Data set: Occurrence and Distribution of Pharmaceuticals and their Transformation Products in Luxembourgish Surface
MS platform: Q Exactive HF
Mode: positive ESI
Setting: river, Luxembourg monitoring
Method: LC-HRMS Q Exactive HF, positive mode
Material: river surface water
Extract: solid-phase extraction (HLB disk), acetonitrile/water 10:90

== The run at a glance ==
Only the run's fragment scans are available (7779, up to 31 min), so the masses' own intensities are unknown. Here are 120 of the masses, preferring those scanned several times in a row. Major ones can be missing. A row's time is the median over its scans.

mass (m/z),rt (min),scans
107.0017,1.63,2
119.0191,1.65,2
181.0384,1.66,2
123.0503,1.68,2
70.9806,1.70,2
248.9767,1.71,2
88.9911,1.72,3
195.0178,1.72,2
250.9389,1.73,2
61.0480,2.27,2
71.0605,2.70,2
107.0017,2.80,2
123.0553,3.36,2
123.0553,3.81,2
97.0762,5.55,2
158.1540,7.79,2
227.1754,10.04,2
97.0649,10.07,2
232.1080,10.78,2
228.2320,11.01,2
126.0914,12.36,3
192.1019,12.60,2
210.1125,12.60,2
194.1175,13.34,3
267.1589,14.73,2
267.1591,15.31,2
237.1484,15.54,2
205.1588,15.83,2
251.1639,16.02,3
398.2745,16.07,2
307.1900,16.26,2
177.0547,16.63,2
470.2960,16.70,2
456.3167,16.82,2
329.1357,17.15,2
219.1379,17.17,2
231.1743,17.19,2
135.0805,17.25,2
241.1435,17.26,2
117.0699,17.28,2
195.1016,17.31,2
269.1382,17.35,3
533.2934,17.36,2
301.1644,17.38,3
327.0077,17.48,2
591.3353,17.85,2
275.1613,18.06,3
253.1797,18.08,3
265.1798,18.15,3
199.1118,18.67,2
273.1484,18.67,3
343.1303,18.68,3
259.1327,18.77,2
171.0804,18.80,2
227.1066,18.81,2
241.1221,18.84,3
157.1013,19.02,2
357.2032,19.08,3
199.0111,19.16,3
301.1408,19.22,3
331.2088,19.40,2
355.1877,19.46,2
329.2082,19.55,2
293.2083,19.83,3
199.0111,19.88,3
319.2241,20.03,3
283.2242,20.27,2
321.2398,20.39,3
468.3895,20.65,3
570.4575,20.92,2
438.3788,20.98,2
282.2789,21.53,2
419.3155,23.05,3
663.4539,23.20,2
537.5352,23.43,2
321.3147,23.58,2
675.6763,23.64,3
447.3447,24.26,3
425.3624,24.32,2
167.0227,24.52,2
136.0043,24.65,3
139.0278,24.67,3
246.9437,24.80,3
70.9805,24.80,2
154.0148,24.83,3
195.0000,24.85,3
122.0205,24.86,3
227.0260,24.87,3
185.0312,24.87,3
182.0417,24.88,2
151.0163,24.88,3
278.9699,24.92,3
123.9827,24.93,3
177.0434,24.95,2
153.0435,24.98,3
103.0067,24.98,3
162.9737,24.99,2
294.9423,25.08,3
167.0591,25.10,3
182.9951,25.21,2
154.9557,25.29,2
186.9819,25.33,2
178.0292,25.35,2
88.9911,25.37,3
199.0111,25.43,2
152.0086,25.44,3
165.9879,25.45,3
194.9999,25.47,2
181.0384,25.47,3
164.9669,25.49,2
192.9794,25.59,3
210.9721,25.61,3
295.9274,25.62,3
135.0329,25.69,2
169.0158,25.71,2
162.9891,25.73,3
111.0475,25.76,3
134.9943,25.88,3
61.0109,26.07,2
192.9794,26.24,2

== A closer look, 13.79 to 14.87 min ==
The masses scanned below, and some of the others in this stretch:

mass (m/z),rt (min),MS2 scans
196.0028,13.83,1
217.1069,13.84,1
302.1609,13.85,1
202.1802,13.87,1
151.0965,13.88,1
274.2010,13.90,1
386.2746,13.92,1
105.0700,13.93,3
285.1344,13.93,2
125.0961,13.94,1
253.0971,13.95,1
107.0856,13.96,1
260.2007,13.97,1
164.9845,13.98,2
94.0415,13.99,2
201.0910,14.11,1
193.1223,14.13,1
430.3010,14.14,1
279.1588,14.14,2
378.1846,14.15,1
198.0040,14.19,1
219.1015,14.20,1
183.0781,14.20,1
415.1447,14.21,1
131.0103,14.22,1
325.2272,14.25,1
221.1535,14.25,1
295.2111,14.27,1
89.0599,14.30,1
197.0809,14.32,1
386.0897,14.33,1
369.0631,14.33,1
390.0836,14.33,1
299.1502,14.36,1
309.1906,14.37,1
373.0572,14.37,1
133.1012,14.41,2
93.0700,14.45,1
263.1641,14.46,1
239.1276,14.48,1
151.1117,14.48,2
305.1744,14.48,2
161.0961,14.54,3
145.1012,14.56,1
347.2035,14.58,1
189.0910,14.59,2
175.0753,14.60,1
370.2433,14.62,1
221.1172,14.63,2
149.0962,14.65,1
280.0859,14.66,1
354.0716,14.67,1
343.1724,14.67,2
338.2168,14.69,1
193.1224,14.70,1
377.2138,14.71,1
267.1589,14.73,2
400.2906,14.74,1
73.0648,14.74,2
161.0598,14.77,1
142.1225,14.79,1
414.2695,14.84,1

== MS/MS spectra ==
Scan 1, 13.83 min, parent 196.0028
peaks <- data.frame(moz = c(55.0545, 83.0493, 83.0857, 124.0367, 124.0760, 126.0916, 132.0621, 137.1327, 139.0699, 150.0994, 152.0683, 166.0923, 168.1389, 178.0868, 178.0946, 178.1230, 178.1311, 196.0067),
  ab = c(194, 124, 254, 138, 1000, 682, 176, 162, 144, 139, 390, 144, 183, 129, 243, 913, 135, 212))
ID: Probably not a sample metabolite as such: iron adduct ion, FeC4H12O5+. A better scan would help confirm this.

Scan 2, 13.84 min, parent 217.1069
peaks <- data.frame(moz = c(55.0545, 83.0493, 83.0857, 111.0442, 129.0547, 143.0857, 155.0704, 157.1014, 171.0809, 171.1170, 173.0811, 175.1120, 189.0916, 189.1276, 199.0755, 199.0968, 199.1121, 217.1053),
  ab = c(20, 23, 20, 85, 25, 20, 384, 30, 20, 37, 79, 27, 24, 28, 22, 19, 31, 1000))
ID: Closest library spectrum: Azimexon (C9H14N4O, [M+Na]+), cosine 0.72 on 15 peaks; too weak to name it. Tentative formulas, best first: C10H17O5+ 0.82. The first would be C10H16O5 as [M+H]+. Under C10H17O5+: peaks explained: 199.0968 C10H15O4+, 173.0811 C8H13O4+, 155.0704 C8H11O3+, 129.0547 C6H9O3+, 111.0442 C6H7O2+, 83.0857 C6H11+, 83.0493 C5H7O+, 55.0545 C4H7+.

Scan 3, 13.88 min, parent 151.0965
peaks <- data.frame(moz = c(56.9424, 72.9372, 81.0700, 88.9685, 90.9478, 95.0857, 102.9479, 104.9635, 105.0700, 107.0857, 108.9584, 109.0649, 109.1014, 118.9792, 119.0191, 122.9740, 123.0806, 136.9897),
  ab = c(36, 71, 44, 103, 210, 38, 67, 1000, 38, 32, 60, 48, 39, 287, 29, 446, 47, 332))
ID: Likely formula C6H14O4 ([M+H]+, ion C6H15O4+). Some main peaks are unassigned, so the spectrum may be mixed.

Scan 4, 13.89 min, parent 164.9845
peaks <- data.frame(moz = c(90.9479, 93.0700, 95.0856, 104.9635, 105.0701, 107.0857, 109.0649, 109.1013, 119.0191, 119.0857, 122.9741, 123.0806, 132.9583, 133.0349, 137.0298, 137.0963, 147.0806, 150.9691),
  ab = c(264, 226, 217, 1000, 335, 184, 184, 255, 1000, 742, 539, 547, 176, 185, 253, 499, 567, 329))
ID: Probably not a sample metabolite as such: iron adduct ion, FeC3H9O4+. A better scan would help confirm this.

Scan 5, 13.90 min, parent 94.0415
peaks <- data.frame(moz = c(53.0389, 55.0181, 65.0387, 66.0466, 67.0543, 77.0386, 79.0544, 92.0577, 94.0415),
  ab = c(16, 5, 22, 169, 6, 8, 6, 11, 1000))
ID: Precursor loses CO to 66.0466. By mass alone: 77.0386 C6H5+, 65.0387 C5H5+, 53.0389 C4H5+.

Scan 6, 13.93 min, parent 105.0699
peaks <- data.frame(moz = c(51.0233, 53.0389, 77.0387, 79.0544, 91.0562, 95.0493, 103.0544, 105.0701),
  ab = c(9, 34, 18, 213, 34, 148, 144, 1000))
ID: Composition C8H9+; not identified further.

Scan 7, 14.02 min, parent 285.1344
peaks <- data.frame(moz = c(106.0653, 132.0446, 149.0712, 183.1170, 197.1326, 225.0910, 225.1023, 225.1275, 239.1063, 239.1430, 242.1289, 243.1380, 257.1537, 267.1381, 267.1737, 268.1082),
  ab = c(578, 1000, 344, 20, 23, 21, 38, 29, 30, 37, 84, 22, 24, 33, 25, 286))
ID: Tentative composition C15H17N4O2+. Likely class: Benzene and substituted derivatives.
Peak formulas, by exact mass:
- 268.1082 C15H14N3O2+ (loss of NH3)
- 242.1289 C14H16N3O+ (loss of HNCO)
- 149.0712 C8H9N2O+
- 132.0446 C8H6NO+
- 106.0653 C7H8N+
Possible structures for C15H16N4O2 [M+H]+ (probability):
- NC(=O)Nc1ccc(Cc2ccc(NC(N)=O)cc2)cc1: 34%
- something else: 66%

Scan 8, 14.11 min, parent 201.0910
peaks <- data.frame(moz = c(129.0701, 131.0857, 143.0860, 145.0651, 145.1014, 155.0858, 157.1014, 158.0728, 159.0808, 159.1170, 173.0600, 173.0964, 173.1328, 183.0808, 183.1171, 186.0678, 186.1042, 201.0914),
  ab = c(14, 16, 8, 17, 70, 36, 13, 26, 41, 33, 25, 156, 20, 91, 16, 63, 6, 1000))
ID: Composition C13H13O2+; not identified further.
Peak formulas, by exact mass:
- 201.0914 C13H13O2+ precursor
- 186.0678 C12H10O2+•
- 183.0808 C13H11O+ (loss of H2O)
- 173.0964 C12H13O+ (loss of CO)
- 173.0600 C11H9O2+ (loss of C2H4)
- 159.0808 C11H11O+ (loss of C2H2O)
- 158.0728 C11H10O+•
- 157.1014 C12H13+ (loss of CO2)
- 155.0858 C12H11+ (loss of CH2O2)
- 145.1014 C11H13+ (loss of C2O2)
- 145.0651 C10H9O+ (loss of C3H4O)
- 143.0860 C11H11+ (loss of C2H2O2)
- 131.0857 C10H11+ (loss of C3H2O2)
- 129.0701 C10H9+ (loss of C3H4O2)

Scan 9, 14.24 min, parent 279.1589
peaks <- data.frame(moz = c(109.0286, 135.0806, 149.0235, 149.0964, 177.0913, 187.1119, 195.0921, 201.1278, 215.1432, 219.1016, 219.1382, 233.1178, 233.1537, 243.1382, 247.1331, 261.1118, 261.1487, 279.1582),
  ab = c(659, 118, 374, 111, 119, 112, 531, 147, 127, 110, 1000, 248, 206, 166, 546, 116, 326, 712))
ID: Composition C16H23O4+; not identified further.
Peak formulas, by exact mass:
- 279.1582 C16H23O4+ precursor
- 261.1487 C16H21O3+ (loss of H2O)
- 247.1331 C15H19O3+ (loss of CH4O)
- 243.1382 C16H19O2+ (loss of 2 H2O)
- 233.1537 C15H21O2+ (loss of CH2O2)
- 233.1178 C14H17O3+ (loss of C2H6O)
- 219.1382 C14H19O2+ (loss of C2H4O2)
- 219.1016 C13H15O3+ (loss of C3H8O)
- 215.1432 C15H19O+ (loss of CH2O2 + H2O)
- 201.1278 C14H17O+ (loss of C2H6O3)
- 187.1119 C13H15O+ (loss of C3H8O3)
- 177.0913 C11H13O2+
- 149.0964 C10H13O+
- 149.0235 C8H5O3+
- 135.0806 C9H11O+
- 109.0286 C6H5O2+

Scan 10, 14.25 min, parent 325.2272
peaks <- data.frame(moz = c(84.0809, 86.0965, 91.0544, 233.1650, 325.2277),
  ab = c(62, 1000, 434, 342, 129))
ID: Best structure, with high confidence: Denatonium, CC[N+](CC)(CC(=O)Nc1c(C)cccc1C)Cc1ccccc1 (C21H29N2O, [M]+). Likely class: Carboxylic acids and derivatives.
Peak formulas, by exact mass:
- 325.2277 C21H29N2O+ precursor
- 233.1650 C14H21N2O+ (loss of C7H8)
- 91.0544 C7H7+ benzyl/tropylium
- 86.0965 C5H12N+
- 84.0809 C5H10N+
Possible structures for C21H29N2O [M]+ (probability):
- Denatonium, CC[N+](CC)(CC(=O)Nc1c(C)cccc1C)Cc1ccccc1: 90%
- something else: 10%

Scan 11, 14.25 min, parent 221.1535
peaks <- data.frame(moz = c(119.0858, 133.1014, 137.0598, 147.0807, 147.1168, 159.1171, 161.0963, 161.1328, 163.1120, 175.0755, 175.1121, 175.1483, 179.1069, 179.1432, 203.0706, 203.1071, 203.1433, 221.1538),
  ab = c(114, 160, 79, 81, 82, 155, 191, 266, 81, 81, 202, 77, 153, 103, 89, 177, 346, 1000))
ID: Composition C14H21O2+; not identified further.
Peak formulas, by exact mass:
- 221.1538 C14H21O2+ precursor
- 203.1433 C14H19O+ (loss of H2O)
- 179.1432 C12H19O+ (loss of C2H2O)
- 179.1069 C11H15O2+ (loss of C3H6)
- 175.1483 C13H19+ (loss of CH2O2)
- 175.1121 C12H15O+ (loss of C2H6O)
- 163.1120 C11H15O+ (loss of C3H6O)
- 161.1328 C12H17+ (loss of C2H4O2)
- 161.0963 C11H13O+ (loss of C3H8O)
- 159.1171 C12H15+ (loss of C2H6O2)
- 147.1168 C11H15+ (loss of C3H6O2)
- 147.0807 C10H11O+ (loss of C4H10O)
- 137.0598 C8H9O2+ (loss of C6H12)
- 133.1014 C10H13+ (loss of C4H8O2)
- 119.0858 C9H11+

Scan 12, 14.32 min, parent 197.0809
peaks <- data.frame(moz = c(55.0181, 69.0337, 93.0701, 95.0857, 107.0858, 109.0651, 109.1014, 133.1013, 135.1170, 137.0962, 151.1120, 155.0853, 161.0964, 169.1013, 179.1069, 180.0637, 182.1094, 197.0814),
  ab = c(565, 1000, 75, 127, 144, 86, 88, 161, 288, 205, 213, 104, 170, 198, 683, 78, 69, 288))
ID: Composition C10H13O4+; not identified further.
Peak formulas, by exact mass:
- 197.0814 C10H13O4+ precursor
- 109.1014 C8H13+ (loss of C2O4)
- 109.0651 C7H9O+ (loss of C3H4O3)
- 107.0858 C8H11+ (loss of C2H2O4)
- 95.0857 C7H11+
- 93.0701 C7H9+
- 69.0337 C4H5O+
- 55.0181 C3H3O+
Possible structures for C10H12O4 [M+H]+ (probability):
- Cantharidin, CC12C(=O)OC(=O)C1(C)C1CCC2O1: 23%
- 2-[(E)-but-2-enoyl]oxyethenyl (E)-but-2-enoate, CC=CC(=O)OC=COC(=O)C=CC: 5%
- something else: 72%

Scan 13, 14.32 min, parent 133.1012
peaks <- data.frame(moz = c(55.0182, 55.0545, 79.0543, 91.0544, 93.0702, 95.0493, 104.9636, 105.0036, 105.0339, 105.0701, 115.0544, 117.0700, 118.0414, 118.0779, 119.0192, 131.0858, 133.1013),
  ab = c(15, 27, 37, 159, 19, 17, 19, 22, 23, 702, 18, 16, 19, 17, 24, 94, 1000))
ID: Composition C10H13+; not identified further.
Peak formulas, by exact mass:
- 133.1013 C10H13+ precursor
- 105.0701 C8H9+ (loss of C2H4)
- 91.0544 C7H7+ (loss of C3H6)
- 79.0543 C6H7+ (loss of C4H6)

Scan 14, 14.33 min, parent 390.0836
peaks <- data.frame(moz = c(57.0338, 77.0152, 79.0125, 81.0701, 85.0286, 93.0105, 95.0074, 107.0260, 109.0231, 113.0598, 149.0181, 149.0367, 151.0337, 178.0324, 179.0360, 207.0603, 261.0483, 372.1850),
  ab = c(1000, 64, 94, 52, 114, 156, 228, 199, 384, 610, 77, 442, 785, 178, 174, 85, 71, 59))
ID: By mass alone: 85.0286 C4H5O2+, 81.0701 C6H9+, 57.0338 C3H5O+.

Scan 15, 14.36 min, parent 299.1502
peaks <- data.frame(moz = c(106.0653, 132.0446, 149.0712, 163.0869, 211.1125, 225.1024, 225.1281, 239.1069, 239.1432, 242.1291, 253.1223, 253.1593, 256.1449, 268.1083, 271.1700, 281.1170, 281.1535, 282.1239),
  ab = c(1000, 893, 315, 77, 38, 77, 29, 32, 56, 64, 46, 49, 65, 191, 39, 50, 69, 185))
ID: Likely formula C16H18N4O2 ([M+H]+, ion C16H19N4O2+).
Peak formulas, by exact mass:
- 282.1239 C16H16N3O2+ (loss of NH3)
- 268.1083 C15H14N3O2+ (loss of CH5N)
- 256.1449 C15H18N3O+ (loss of HNCO)
- 242.1291 C14H16N3O+ (loss of C2H3NO)
- 225.1024 C14H13N2O+ (loss of C2H6N2O)
- 163.0869 C9H11N2O+
- 149.0712 C8H9N2O+
- 132.0446 C8H6NO+
- 106.0653 C7H8N+

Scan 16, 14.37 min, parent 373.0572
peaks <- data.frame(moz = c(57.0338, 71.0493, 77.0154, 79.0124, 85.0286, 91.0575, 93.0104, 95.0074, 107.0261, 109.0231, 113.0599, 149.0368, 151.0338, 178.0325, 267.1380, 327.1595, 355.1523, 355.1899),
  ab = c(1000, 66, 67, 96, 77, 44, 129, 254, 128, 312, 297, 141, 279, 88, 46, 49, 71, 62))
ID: By mass alone: 113.0599 C6H9O2+, 85.0286 C4H5O2+, 71.0493 C4H7O+, 57.0338 C3H5O+.

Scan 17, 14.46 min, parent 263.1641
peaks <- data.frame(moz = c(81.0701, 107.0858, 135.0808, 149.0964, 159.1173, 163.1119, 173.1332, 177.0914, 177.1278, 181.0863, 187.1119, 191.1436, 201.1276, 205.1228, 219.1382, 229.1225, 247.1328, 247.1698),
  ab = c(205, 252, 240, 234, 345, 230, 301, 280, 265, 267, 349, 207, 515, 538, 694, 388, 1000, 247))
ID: Composition C16H23O3+; not identified further.
Peak formulas, by exact mass:
- 247.1328 C15H19O3+ (loss of CH4)
- 229.1225 C15H17O2+
- 219.1382 C14H19O2+ (loss of C2H4O)
- 205.1228 C13H17O2+ (loss of C3H6O)
- 201.1276 C14H17O+ (loss of C2H6O2)
- 191.1436 C13H19O+ (loss of C3H4O2)
- 187.1119 C13H15O+ (loss of C3H8O2)
- 181.0863 C10H13O3+ (loss of C6H10)
- 177.1278 C12H17O+ (loss of C4H6O2)
- 177.0914 C11H13O2+ (loss of C5H10O)
- 173.1332 C13H17+ (loss of C3H6O3)
- 163.1119 C11H15O+
- 159.1173 C12H15+
- 149.0964 C10H13O+
- 135.0808 C9H11O+
- 107.0858 C8H11+
- 81.0701 C6H9+

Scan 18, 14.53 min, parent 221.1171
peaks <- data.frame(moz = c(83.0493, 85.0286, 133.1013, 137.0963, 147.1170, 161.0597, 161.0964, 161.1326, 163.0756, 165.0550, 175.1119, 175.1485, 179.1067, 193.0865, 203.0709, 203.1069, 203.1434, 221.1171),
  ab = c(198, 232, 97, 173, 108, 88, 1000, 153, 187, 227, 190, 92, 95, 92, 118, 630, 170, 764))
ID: Composition C13H17O3+; not identified further.
Peak formulas, by exact mass:
- 221.1171 C13H17O3+ precursor
- 203.1069 C13H15O2+ (loss of H2O)
- 193.0865 C11H13O3+ (loss of C2H4)
- 179.1067 C11H15O2+ (loss of C2H2O)
- 175.1119 C12H15O+ (loss of CH2O2)
- 165.0550 C9H9O3+ (loss of C4H8)
- 163.0756 C10H11O2+ (loss of C3H6O)
- 161.0964 C11H13O+ (loss of C2H4O2)
- 161.0597 C10H9O2+ (loss of C3H8O)
- 147.1170 C11H15+ (loss of C2H2O3)
- 137.0963 C9H13O+ (loss of C4H4O2)
- 133.1013 C10H13+ (loss of C3H4O3)
- 85.0286 C4H5O2+
- 83.0493 C5H7O+

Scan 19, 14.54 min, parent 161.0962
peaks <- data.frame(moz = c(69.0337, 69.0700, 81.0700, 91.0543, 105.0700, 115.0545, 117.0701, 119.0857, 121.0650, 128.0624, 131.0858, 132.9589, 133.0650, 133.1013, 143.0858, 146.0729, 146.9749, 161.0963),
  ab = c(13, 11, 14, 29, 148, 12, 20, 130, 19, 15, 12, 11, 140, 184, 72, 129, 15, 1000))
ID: Composition C11H13O+; not identified further.
Peak formulas, by exact mass:
- 161.0963 C11H13O+ precursor
- 146.0729 C10H10O+•
- 143.0858 C11H11+ (loss of H2O)
- 133.1013 C10H13+ (loss of CO)
- 133.0650 C9H9O+ (loss of C2H4)
- 131.0858 C10H11+ (loss of CH2O)
- 121.0650 C8H9O+ (loss of C3H4)
- 119.0857 C9H11+ (loss of C2H2O)
- 117.0701 C9H9+ (loss of C2H4O)
- 115.0545 C9H7+ (loss of C2H6O)
- 105.0700 C8H9+ (loss of C3H4O)
- 91.0543 C7H7+ (loss of C4H6O)
- 81.0700 C6H9+ (loss of C5H4O)
- 69.0700 C5H9+ (loss of C6H4O)
- 69.0337 C4H5O+ (loss of C7H8)

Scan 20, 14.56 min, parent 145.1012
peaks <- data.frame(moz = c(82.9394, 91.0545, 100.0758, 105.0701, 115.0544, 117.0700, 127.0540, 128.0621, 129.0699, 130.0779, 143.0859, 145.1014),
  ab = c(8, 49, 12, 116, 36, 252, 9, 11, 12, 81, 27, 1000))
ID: Composition C11H13+; not identified further.
Peak formulas, by exact mass:
- 145.1014 C11H13+ precursor
- 130.0779 C10H10+•
- 129.0699 C10H9+ (loss of CH4)
- 117.0700 C9H9+ (loss of C2H4)
- 115.0544 C9H7+ (loss of C2H6)
- 105.0701 C8H9+ (loss of C3H4)
- 91.0545 C7H7+ (loss of C4H6)

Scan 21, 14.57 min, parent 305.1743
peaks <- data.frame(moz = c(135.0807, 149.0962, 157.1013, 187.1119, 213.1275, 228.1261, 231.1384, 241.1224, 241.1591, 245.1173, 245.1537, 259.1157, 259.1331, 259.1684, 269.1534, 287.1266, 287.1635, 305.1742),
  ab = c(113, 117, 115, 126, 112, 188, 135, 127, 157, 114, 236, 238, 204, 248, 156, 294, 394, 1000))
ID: Composition C18H25O4+; not identified further.
Peak formulas, by exact mass:
- 305.1742 C18H25O4+ precursor
- 287.1635 C18H23O3+ (loss of H2O)
- 269.1534 C18H21O2+ (loss of 2 H2O)
- 259.1684 C17H23O2+ (loss of CH2O2)
- 259.1331 C16H19O3+ (loss of C2H6O)
- 245.1537 C16H21O2+ (loss of C2H4O2)
- 245.1173 C15H17O3+ (loss of C3H8O)
- 241.1591 C17H21O+ (loss of CH2O2 + H2O)
- 241.1224 C16H17O2+
- 231.1384 C15H19O2+ (loss of C3H6O2)
- 213.1275 C15H17O+ (loss of C3H8O3)
- 187.1119 C13H15O+
- 157.1013 C12H13+
- 149.0962 C10H13O+
- 135.0807 C9H11O+

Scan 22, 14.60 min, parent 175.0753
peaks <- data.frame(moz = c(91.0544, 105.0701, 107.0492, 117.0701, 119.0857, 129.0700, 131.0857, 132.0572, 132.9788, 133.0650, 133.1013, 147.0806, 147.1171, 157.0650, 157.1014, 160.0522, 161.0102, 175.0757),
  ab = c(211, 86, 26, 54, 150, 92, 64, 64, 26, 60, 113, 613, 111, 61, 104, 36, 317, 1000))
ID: Composition C11H11O2+; not identified further.
Peak formulas, by exact mass:
- 175.0757 C11H11O2+ precursor
- 157.0650 C11H9O+ (loss of H2O)
- 147.0806 C10H11O+ (loss of CO)
- 133.0650 C9H9O+ (loss of C2H2O)
- 132.0572 C9H8O+•
- 131.0857 C10H11+ (loss of CO2)
- 129.0700 C10H9+ (loss of CH2O2)
- 119.0857 C9H11+ (loss of C2O2)
- 117.0701 C9H9+ (loss of C2H2O2)
- 107.0492 C7H7O+ (loss of C4H4O)
- 105.0701 C8H9+ (loss of C3H2O2)
- 91.0544 C7H7+ (loss of C4H4O2)

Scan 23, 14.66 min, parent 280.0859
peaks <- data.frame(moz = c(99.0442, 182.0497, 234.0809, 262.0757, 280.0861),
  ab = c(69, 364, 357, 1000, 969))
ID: Likely formula C11H13N5O2S ([M+H]+, ion C11H14N5O2S+). Likely class: Imidazopyrimidines.
Peak formulas, by exact mass:
- 280.0861 C11H14N5O2S+ precursor
- 262.0757 C11H12N5OS+ (loss of H2O)
- 234.0809 C10H12N5S+ (loss of CH2O2)
- 182.0497 C6H8N5S+ (loss of C5H6O2)
- 99.0442 C5H7O2+
Possible structures for C11H13N5O2S [M+H]+ (probability):
- CSc1nc(NCC=C(C)C(=O)O)c2[nH]cnc2n1 (in silico): 22%
- something else: 78%

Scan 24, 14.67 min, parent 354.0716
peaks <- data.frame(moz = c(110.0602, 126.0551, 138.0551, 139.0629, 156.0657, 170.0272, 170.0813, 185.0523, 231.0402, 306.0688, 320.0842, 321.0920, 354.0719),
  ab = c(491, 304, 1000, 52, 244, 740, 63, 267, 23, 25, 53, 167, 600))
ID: Putatively 4'-O-Demethyl pantoprazole sulfide (C15H13F2N3O3S, [M+H]+): COc1c(CSc2nc3ccc(OC(F)F)cc3[nH]2)[nH]ccc1=O.
Peak formulas, by exact mass:
- 354.0719 C15H14F2N3O3S+ precursor
- 321.0920 C15H13F2N3O3+•
- 320.0842 C15H12F2N3O3+ (loss of H2S)
- 306.0688 C14H10F2N3O3+ (loss of CH4S)
- 185.0523 C8H7F2N2O+
- 170.0272 C7H8NO2S+
- 138.0551 C7H8NO2+
- 126.0551 C6H8NO2+
- 110.0602 C6H8NO+

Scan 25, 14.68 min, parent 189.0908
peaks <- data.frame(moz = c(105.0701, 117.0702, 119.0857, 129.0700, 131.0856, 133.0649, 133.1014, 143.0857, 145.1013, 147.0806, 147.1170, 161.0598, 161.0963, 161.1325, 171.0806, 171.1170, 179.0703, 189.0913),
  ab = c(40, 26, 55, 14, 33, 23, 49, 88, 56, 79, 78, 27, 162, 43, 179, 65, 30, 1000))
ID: Composition C12H13O2+; not identified further.
Peak formulas, by exact mass:
- 189.0913 C12H13O2+ precursor
- 171.0806 C12H11O+ (loss of H2O)
- 161.0963 C11H13O+ (loss of CO)
- 161.0598 C10H9O2+ (loss of C2H4)
- 147.0806 C10H11O+ (loss of C2H2O)
- 145.1013 C11H13+ (loss of CO2)
- 143.0857 C11H11+ (loss of CH2O2)
- 133.1014 C10H13+ (loss of C2O2)
- 133.0649 C9H9O+ (loss of C3H4O)
- 131.0856 C10H11+ (loss of C2H2O2)
- 129.0700 C10H9+ (loss of C2H4O2)
- 119.0857 C9H11+ (loss of C3H2O2)
- 117.0702 C9H9+ (loss of C3H4O2)
- 105.0701 C8H9+ (loss of C4H4O2)

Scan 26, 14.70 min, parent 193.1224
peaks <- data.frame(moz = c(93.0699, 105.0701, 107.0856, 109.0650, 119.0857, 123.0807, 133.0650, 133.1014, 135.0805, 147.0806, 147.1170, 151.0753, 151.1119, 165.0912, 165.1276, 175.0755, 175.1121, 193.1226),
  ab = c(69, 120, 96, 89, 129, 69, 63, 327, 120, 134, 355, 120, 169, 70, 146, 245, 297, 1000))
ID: Composition C12H17O2+; not identified further.
Peak formulas, by exact mass:
- 193.1226 C12H17O2+ precursor
- 175.1121 C12H15O+ (loss of H2O)
- 165.1276 C11H17O+ (loss of CO)
- 165.0912 C10H13O2+ (loss of C2H4)
- 151.1119 C10H15O+ (loss of C2H2O)
- 151.0753 C9H11O2+ (loss of C3H6)
- 147.1170 C11H15+ (loss of CH2O2)
- 147.0806 C10H11O+ (loss of C2H6O)
- 135.0805 C9H11O+ (loss of C3H6O)
- 133.1014 C10H13+ (loss of C2H4O2)
- 133.0650 C9H9O+ (loss of C3H8O)
- 123.0807 C8H11O+ (loss of C4H6O)
- 119.0857 C9H11+ (loss of C3H6O2)
- 109.0650 C7H9O+ (loss of C5H8O)
- 107.0856 C8H11+ (loss of C4H6O2)
- 105.0701 C8H9+ (loss of C4H8O2)
- 93.0699 C7H9+

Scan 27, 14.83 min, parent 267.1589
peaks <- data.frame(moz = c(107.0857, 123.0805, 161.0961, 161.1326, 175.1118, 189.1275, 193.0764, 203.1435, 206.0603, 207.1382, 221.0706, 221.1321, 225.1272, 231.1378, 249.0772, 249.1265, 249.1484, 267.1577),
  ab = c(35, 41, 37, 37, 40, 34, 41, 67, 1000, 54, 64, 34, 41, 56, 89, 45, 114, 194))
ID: Likely formula C15H22O4 ([M+H]+, ion C15H23O4+). Some main peaks are unassigned, so the spectrum may be mixed.

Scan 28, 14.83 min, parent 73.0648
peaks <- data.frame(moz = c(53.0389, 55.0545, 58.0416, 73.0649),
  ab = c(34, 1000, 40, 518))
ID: Likely formula C4H8O ([M+H]+, ion C4H9O+). Likely class: Organooxygen compounds.
Peak formulas, by exact mass:
- 73.0649 C4H9O+ precursor
- 55.0545 C4H7+ (loss of H2O)
Possible structures for C4H8O [M+H]+ (probability):
- Butanone, CCC(C)=O: 47%
- 2-methylpropanal, CC(C)C=O: 11%
- something else: 42%

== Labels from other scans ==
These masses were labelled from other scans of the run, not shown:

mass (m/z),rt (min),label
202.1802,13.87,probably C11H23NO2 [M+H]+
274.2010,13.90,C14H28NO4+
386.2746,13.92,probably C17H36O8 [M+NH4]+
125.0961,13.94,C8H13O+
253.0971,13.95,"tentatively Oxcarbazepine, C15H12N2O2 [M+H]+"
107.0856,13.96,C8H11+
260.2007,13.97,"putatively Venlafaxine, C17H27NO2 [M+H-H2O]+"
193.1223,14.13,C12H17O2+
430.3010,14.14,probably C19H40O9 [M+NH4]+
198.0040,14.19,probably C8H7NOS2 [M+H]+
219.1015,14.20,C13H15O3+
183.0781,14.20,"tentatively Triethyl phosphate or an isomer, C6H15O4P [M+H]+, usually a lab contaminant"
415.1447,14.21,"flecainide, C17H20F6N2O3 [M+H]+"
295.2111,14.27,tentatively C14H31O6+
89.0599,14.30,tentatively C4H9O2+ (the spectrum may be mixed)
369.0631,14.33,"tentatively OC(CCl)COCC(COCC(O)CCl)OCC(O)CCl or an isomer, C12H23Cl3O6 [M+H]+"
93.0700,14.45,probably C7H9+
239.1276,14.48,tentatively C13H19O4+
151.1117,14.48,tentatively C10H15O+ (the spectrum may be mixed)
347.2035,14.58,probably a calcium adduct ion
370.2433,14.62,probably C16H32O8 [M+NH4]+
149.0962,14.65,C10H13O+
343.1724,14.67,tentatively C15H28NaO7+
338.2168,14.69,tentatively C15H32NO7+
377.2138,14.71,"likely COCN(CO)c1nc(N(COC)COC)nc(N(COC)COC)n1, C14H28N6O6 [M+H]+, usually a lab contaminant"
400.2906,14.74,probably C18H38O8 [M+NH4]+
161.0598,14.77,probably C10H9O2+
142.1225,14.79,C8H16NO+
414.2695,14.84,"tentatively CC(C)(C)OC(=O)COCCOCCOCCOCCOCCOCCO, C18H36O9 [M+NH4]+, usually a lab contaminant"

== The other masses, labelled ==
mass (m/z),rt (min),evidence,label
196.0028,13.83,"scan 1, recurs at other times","probably an iron adduct ion (perhaps background, or a peak's tail)"
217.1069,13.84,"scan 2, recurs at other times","not assigned (perhaps background, or a peak's tail)"
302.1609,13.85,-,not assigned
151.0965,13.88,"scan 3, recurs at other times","probably C6H14O4 [M+H]+ (the spectrum may be mixed) (perhaps background, or a peak's tail)"
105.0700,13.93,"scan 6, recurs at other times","probably C8H9+ (perhaps background, or a peak's tail)"
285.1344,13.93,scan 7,tentatively C15H17N4O2+
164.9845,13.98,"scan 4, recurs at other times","probably an iron adduct ion (perhaps background, or a peak's tail)"
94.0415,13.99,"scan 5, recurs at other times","not assigned (perhaps background, or a peak's tail)"
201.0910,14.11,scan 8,C13H13O2+
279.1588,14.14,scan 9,C16H23O4+
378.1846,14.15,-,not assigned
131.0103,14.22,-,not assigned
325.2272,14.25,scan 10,"Denatonium, C21H29N2O [M]+, usually a lab contaminant"
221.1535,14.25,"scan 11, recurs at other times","C14H21O2+ (perhaps background, or a peak's tail)"
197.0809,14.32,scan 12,C10H13O4+
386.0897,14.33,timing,probably [M+NH4]+ of the molecule that gives 369.0631 (tentatively OC(CCl)COCC(COCC(O)CCl)OCC(O)CCl or an isomer)
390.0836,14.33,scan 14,not assigned
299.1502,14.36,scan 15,probably C16H18N4O2 [M+H]+
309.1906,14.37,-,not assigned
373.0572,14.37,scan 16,not assigned
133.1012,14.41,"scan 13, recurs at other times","C10H13+ (perhaps background, or a peak's tail)"
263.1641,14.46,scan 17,C16H23O3+
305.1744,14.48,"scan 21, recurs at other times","C18H25O4+ (perhaps background, or a peak's tail)"
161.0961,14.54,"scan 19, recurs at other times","C11H13O+ (perhaps background, or a peak's tail)"
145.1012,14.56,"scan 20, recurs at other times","C11H13+ (perhaps background, or a peak's tail)"
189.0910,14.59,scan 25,C12H13O2+
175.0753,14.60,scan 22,C11H11O2+
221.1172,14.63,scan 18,C13H17O3+
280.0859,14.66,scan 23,probably C11H13N5O2S [M+H]+
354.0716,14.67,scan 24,"putatively 4'-O-Demethyl pantoprazole sulfide, C15H13F2N3O3S [M+H]+"
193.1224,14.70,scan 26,C12H17O2+
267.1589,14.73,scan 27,probably C15H22O4 [M+H]+ (the spectrum may be mixed)
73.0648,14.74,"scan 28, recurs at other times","probably C4H8O [M+H]+ (perhaps background, or a peak's tail)"

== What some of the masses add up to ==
- At 14.33 min, 2 masses probably come from one molecule, tentatively OC(CCl)COCC(COCC(O)CCl)OCC(O)CCl or an isomer (C12H23Cl3O6): 369.0631 [M+H]+ and 386.0897 [M+NH4]+.